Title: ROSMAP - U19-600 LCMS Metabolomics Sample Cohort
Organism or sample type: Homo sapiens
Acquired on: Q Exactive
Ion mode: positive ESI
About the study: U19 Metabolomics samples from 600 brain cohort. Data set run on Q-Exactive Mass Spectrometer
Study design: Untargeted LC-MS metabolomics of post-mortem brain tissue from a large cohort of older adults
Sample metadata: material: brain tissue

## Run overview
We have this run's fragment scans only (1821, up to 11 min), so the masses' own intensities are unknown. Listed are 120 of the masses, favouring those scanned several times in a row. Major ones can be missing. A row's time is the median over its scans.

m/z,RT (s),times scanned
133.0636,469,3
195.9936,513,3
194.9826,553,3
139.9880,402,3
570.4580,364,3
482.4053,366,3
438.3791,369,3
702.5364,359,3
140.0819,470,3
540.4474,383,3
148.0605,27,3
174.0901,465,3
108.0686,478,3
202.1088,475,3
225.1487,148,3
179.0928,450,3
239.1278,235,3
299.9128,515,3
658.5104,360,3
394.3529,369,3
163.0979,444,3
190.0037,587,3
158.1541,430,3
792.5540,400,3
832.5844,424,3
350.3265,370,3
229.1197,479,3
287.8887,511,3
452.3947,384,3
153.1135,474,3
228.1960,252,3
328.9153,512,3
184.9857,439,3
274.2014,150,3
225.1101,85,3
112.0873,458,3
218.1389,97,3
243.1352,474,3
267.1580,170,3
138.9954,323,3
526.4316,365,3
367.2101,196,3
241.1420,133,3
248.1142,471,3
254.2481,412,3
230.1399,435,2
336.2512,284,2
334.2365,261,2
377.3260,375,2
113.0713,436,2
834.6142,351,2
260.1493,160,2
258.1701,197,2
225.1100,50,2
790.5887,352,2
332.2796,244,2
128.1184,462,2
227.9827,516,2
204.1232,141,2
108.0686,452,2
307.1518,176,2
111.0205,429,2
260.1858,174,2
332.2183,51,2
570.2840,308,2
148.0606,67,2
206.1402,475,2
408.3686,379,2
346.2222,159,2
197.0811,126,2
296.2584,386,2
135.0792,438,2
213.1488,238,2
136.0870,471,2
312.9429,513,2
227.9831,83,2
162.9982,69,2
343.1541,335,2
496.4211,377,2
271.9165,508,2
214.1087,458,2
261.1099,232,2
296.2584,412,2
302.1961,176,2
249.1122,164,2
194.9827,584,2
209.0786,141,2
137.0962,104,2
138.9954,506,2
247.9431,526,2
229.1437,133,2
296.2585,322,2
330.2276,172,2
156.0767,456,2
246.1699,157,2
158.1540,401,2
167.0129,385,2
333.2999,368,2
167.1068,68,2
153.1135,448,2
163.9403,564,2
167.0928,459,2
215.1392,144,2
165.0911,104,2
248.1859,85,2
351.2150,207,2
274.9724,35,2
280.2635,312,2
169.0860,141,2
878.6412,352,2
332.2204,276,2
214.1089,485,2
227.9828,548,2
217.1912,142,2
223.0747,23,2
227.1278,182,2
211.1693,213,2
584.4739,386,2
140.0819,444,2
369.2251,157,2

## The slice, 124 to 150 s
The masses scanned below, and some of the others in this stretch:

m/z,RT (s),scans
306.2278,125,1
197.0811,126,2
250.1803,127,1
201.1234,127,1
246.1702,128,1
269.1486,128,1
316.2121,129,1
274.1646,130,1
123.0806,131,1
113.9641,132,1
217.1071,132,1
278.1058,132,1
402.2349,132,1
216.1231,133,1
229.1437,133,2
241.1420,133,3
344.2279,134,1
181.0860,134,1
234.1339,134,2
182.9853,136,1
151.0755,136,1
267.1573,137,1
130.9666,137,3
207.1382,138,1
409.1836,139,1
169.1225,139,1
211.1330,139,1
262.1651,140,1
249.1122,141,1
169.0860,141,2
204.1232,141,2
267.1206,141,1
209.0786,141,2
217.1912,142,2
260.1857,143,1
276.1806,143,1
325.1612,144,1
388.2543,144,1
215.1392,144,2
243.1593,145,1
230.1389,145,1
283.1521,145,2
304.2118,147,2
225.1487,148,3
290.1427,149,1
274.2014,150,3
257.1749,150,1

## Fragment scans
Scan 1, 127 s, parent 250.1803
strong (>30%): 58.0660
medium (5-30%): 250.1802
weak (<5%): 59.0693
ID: Ion formula C15H24NO2+; adduct and structure open. (p = 1.00).
Assigned peaks:
m/z 58.0660 C3H8N+
m/z 250.1802 C15H24NO2+ precursor
Chance of each structure for C15H23NO2 [M+H]+:
N,O-Desmethyltramadol, CN(C)CC1CCCCC1(O)c1cccc(O)c1, p=10%
none of these, p=90%

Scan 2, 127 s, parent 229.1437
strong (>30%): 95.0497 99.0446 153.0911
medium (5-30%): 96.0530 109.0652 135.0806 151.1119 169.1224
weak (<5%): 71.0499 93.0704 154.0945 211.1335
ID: Likely formula C12H20O4 ([M+H]+, ion C12H21O4+). (p = 0.94).
Assigned peaks:
m/z 95.0497 C6H7O+
m/z 99.0446 C5H7O2+
m/z 109.0652 C7H9O+
m/z 135.0806 C9H11O+
m/z 151.1119 C10H15O+ (loss of C2H6O3)
m/z 153.0911 C9H13O2+ (loss of C3H8O2)
m/z 169.1224 C10H17O2+ (loss of C2H4O2)

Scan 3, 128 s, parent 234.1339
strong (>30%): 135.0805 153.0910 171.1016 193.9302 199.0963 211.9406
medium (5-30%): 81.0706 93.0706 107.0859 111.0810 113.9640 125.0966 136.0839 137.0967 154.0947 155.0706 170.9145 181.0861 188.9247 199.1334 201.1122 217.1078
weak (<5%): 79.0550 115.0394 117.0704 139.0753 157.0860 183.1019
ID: Likely formula C10H16O5 ([M+NH4]+, ion C10H20NO5+). (p = 0.96).
Assigned peaks:
m/z 79.0550 C6H7+
m/z 81.0706 C6H9+
m/z 93.0706 C7H9+
m/z 107.0859 C8H11+
m/z 111.0810 C7H11O+
m/z 115.0394 C5H7O3+
m/z 117.0704 C9H9+
m/z 125.0966 C8H13O+
m/z 135.0805 C9H11O+
m/z 137.0967 C9H13O+
m/z 139.0753 C8H11O2+
m/z 153.0910 C9H13O2+
m/z 155.0706 C8H11O3+
m/z 157.0860 C8H13O3+ (loss of C2H7NO2)
m/z 171.1016 C9H15O3+ (loss of CH5NO2)
m/z 181.0861 C10H13O3+ (loss of 2 H2O + NH3)
m/z 199.0963 C10H15O4+ (loss of H2O + NH3)
m/z 217.1078 C10H17O5+ (loss of NH3)

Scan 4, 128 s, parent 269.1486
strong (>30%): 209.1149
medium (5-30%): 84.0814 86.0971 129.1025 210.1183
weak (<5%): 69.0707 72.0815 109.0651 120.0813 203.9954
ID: Fragments with one fitting formula: 129.1025 C6H13N2O+, 86.0971 C5H12N+, 84.0814 C5H10N+. Formula: undetermined. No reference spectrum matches.

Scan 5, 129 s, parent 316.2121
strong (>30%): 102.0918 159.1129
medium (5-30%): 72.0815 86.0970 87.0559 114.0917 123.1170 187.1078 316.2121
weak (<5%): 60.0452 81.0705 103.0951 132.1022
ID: Best ion formula, uncertain: C16H30NO5+. A better scan would help confirm this. Much of the strong signal is not assigned to this ion.

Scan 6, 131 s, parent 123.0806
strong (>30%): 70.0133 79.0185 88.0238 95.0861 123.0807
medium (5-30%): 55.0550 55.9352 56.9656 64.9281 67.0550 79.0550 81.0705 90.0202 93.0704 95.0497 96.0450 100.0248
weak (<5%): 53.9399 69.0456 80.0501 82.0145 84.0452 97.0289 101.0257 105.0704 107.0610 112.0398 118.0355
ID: Likely formula C8H10O ([M+H]+, ion C8H11O+). (p = 0.95).
Assigned peaks:
m/z 55.0550 C4H7+ (loss of C4H4O)
m/z 67.0550 C5H7+ (loss of C3H4O)
m/z 79.0185 C5H3O+ (loss of C3H8)
m/z 79.0550 C6H7+ (loss of C2H4O)
m/z 81.0705 C6H9+ (loss of C2H2O)
m/z 93.0704 C7H9+ (loss of CH2O)
m/z 95.0497 C6H7O+ (loss of C2H4)
m/z 95.0861 C7H11+ (loss of CO)
m/z 105.0704 C8H9+ (loss of H2O)
m/z 123.0807 C8H11O+ precursor

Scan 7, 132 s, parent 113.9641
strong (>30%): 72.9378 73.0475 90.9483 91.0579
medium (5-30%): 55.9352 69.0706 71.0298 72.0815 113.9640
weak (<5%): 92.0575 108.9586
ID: Reads as iron adduct ion (FeC2H4NO+). (p = 0.97)

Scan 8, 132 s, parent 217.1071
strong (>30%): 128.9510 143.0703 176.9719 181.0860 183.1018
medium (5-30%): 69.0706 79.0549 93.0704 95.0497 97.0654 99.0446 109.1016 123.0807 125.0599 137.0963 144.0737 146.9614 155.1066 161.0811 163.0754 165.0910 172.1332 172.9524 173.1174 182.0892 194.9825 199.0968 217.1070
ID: Appears at about the same time as scan 3, and together they fit one molecule, C10H16O5, as [M+NH4]+ there and [M+H]+ here. The ion is then C10H17O5+.

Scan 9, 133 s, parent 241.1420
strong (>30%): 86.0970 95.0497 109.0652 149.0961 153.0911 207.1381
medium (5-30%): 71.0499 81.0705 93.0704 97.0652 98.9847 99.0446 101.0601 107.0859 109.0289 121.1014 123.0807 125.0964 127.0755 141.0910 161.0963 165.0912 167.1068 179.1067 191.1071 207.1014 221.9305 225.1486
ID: Fragments with one fitting formula: 149.0961 C10H13O+, 141.0910 C8H13O2+, 127.0755 C7H11O2+, 125.0964 C8H13O+, 123.0807 C8H11O+, 121.1014 C9H13+, 109.0652 C7H9O+, 109.0289 C6H5O2+, 107.0859 C8H11+, 101.0601 C5H9O2+, 99.0446 C5H7O2+, 97.0652 C6H9O+, 95.0497 C6H7O+, 93.0704 C7H9+, 86.0970 C5H12N+, 81.0705 C6H9+. Commonly read as 86.0970 (leucine or isoleucine immonium), though other structures fit. Formula: undetermined. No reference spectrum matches.

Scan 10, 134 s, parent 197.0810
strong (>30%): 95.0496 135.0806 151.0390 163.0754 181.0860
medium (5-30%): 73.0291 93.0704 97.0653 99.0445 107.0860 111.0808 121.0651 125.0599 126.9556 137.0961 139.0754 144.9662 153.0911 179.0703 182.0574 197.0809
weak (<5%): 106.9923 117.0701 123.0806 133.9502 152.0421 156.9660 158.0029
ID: Likely formula C10H12O4 ([M+H]+, ion C10H13O4+). (p = 0.88).
Assigned peaks:
m/z 73.0291 C3H5O2+
m/z 93.0704 C7H9+
m/z 95.0496 C6H7O+
m/z 97.0653 C6H9O+
m/z 99.0445 C5H7O2+ (loss of C5H6O2)
m/z 107.0860 C8H11+ (loss of C2H2O4)
m/z 111.0808 C7H11O+ (loss of C3H2O3)
m/z 117.0701 C9H9+ (loss of CH4O4)
m/z 121.0651 C8H9O+ (loss of C2H4O3)
m/z 123.0806 C8H11O+ (loss of C2H2O3)
m/z 125.0599 C7H9O2+ (loss of C3H4O2)
m/z 135.0806 C9H11O+ (loss of CH2O3)
m/z 139.0754 C8H11O2+ (loss of C2H2O2)
m/z 151.0390 C8H7O3+ (loss of C2H6O)
m/z 153.0911 C9H13O2+ (loss of CO2)
m/z 179.0703 C10H11O3+ (loss of H2O)
m/z 182.0574 C9H10O4+•
m/z 197.0809 C10H13O4+ precursor

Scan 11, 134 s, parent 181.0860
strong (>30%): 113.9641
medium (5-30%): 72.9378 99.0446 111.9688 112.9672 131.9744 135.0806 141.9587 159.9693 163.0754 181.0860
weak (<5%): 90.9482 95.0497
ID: Best ion formula, uncertain: C10H13O3+. Much of the strong signal is not assigned to this ion.

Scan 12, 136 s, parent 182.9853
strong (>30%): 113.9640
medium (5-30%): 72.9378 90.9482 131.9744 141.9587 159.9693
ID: Reads as inorganic or metal-containing ion. (p = 0.80)

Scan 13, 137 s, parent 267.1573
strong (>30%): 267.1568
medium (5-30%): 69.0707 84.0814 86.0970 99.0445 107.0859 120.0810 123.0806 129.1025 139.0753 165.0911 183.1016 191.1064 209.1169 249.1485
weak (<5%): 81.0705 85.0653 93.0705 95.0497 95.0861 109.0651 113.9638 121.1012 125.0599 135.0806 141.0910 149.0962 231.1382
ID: Fragments with one fitting formula: 149.0962 C10H13O+, 141.0910 C8H13O2+, 135.0806 C9H11O+, 129.1025 C6H13N2O+, 125.0599 C7H9O2+, 123.0806 C8H11O+, 121.1012 C9H13+, 120.0810 C8H10N+, 99.0445 C5H7O2+, 95.0861 C7H11+, 86.0970 C5H12N+, 85.0653 C5H9O+, 84.0814 C5H10N+, 81.0705 C6H9+. Commonly read as 120.0810 (phenylalanine immonium), 86.0970 (leucine or isoleucine immonium), 84.0814 (lysine or pipecolate immonium), though other structures fit. Formula: undetermined. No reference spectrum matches.

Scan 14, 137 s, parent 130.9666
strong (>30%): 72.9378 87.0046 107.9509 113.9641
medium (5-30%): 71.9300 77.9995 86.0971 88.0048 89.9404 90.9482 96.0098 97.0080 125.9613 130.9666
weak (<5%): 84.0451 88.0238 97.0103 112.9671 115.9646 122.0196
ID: Reads as iron adduct ion (FeC2H5NO2+). (p = 0.97)

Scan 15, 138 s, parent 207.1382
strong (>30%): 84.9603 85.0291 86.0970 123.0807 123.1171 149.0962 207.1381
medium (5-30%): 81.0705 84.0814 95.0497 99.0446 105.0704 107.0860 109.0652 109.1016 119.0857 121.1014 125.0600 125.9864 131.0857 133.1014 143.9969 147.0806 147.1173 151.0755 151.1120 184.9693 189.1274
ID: Losses from the precursor: H2O to 189.1274, C4H8 to 151.0755, C2H4O2 to 147.1173. Fragments with one fitting formula: 151.1120 C10H15O+, 149.0962 C10H13O+, 147.1173 C11H15+, 133.1014 C10H13+, 131.0857 C10H11+, 125.0600 C7H9O2+, 123.1171 C9H15+, 123.0807 C8H11O+, 121.1014 C9H13+, 119.0857 C9H11+, 109.1016 C8H13+, 109.0652 C7H9O+, 107.0860 C8H11+, 105.0704 C8H9+, 99.0446 C5H7O2+, 95.0497 C6H7O+, 86.0970 C5H12N+, 85.0291 C4H5O2+, 84.0814 C5H10N+, 81.0705 C6H9+. Commonly read as 86.0970 (leucine or isoleucine immonium), though other structures fit. Formula: undetermined. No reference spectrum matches.

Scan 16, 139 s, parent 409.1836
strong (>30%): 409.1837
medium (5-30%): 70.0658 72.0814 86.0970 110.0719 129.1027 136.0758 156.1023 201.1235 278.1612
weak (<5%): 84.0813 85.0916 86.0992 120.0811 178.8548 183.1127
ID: Fragments with one fitting formula: 156.1023 C8H14NO2+, 136.0758 C8H10NO+, 129.1027 C6H13N2O+, 120.0811 C8H10N+, 110.0719 C5H8N3+, 86.0970 C5H12N+, 84.0813 C5H10N+. Commonly read as 136.0758 (tyrosine immonium), 120.0811 (phenylalanine immonium), 110.0719 (histidine immonium), though other structures fit. Candidate ion formulas, none certain: C17H25N6O6+, score 0.11. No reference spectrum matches.

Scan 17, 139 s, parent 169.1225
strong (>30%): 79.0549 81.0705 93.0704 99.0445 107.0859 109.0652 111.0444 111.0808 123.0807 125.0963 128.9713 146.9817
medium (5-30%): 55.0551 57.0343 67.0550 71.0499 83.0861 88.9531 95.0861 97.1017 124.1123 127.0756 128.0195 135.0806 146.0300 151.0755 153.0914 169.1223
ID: Ion formula C10H17O2+; adduct and structure open. (p = 1.00).
Assigned peaks:
m/z 55.0551 C4H7+
m/z 57.0343 C3H5O+
m/z 67.0550 C5H7+
m/z 71.0499 C4H7O+ (loss of C6H10O)
m/z 79.0549 C6H7+ (loss of C4H10O2)
m/z 81.0705 C6H9+ (loss of C4H8O2)
m/z 83.0861 C6H11+ (loss of C4H6O2)
m/z 93.0704 C7H9+ (loss of C3H8O2)
m/z 95.0861 C7H11+ (loss of C3H6O2)
m/z 97.1017 C7H13+ (loss of C3H4O2)
m/z 99.0445 C5H7O2+ (loss of C5H10)
m/z 107.0859 C8H11+ (loss of C2H6O2)
m/z 109.0652 C7H9O+ (loss of C3H8O)
m/z 111.0444 C6H7O2+ (loss of C4H10)
m/z 111.0808 C7H11O+ (loss of C3H6O)
m/z 123.0807 C8H11O+ (loss of C2H6O)
m/z 125.0963 C8H13O+ (loss of C2H4O)
m/z 127.0756 C7H11O2+ (loss of C3H6)
m/z 135.0806 C9H11O+
m/z 153.0914 C9H13O2+ (loss of CH4)
m/z 169.1223 C10H17O2+ precursor

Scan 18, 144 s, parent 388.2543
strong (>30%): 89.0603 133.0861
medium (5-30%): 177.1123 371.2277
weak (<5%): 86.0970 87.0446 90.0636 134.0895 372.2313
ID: [M+NH4]+ of C16H34O9, probably Octaethylene glycol, OCCOCCOCCOCCOCCOCCOCCOCCO. (p = 0.89). Class: Organooxygen compounds.
Assigned peaks:
m/z 89.0603 C4H9O2+ (piece *CCOCCO)
m/z 133.0861 C6H13O3+ (piece *CCOCCOCCO)
m/z 177.1123 C8H17O4+ (piece *CCOCCOCCOCCO)
m/z 371.2277 C16H35O9+ (loss of NH3)
Chance of each structure for C16H34O9 [M+NH4]+:
Octaethylene glycol, OCCOCCOCCOCCOCCOCCOCCOCCO, p=89%
none of these, p=11%

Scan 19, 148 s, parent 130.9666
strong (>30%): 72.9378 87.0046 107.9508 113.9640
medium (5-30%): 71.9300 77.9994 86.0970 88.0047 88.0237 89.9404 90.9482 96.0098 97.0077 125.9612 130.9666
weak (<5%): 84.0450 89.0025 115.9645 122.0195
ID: Reads as iron adduct ion (FeC2H5NO2+). (p = 0.97)

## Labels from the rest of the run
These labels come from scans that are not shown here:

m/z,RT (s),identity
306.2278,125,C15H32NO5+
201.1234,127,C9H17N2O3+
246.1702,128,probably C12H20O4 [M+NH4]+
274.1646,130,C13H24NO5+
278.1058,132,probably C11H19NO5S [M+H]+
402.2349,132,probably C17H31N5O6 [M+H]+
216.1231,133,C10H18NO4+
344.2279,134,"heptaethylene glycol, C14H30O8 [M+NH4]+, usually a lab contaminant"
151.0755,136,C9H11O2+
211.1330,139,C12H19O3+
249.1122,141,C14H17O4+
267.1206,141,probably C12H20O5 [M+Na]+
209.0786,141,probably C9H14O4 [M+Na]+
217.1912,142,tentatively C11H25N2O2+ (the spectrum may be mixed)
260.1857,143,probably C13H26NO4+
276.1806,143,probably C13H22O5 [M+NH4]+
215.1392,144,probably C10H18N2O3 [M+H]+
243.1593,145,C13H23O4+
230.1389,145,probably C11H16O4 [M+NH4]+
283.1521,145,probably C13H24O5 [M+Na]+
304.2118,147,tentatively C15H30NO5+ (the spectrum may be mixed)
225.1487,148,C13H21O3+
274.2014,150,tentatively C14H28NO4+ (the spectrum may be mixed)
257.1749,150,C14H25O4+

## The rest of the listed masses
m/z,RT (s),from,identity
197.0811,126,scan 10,probably C10H12O4 [M+H]+
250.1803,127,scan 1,C15H24NO2+
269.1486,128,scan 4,not assigned
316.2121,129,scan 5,tentatively C16H30NO5+ (the spectrum may be mixed)
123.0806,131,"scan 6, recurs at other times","probably C8H10O [M+H]+ (perhaps background, or a peak's tail)"
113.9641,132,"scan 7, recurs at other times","probably an iron adduct ion (perhaps background, or a peak's tail)"
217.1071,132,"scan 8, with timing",probably [M+H]+ of the molecule that gives 234.1339 (C10H16O5)
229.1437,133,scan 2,probably C12H20O4 [M+H]+
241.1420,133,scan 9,not assigned
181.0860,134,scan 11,tentatively C10H13O3+ (the spectrum may be mixed)
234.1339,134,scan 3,probably C10H16O5 [M+NH4]+
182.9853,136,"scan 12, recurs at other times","probably an inorganic or metal-containing ion (perhaps background, or a peak's tail)"
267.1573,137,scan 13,not assigned
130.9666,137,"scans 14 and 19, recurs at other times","probably an iron adduct ion (perhaps background, or a peak's tail)"
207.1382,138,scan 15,not assigned
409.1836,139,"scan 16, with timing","probably [M+K]+ of the molecule that gives 388.2543 (likely Octaethylene glycol), usually a lab contaminant"
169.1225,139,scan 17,C10H17O2+
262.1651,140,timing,probably [M+NH4]+ of the molecule that gives 267.1206 (C12H20O5)
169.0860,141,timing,probably [M+H-H2O]+ of the molecule that gives 209.0786 (C9H14O4)
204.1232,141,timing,probably [M+NH4]+ of the molecule that gives 209.0786 (C9H14O4)
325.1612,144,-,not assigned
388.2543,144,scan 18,"likely Octaethylene glycol, C16H34O9 [M+NH4]+, usually a lab contaminant"
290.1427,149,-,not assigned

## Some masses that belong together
- At 134 s, 2 masses probably come from one molecule, C10H16O5: 234.1339 [M+NH4]+ and 217.1071 [M+H]+.
- At 141 s, 2 masses probably come from one molecule, C12H20O5: 267.1206 [M+Na]+ and 262.1651 [M+NH4]+.
- At 141 s, 3 masses probably come from one molecule, C9H14O4: 209.0786 [M+Na]+, 204.1232 [M+NH4]+ and 169.0860 [M+H-H2O]+.
- At 144 s, 2 masses probably come from one molecule, likely Octaethylene glycol (C16H34O9), usually a lab contaminant: 388.2543 [M+NH4]+ and 409.1836 [M+K]+.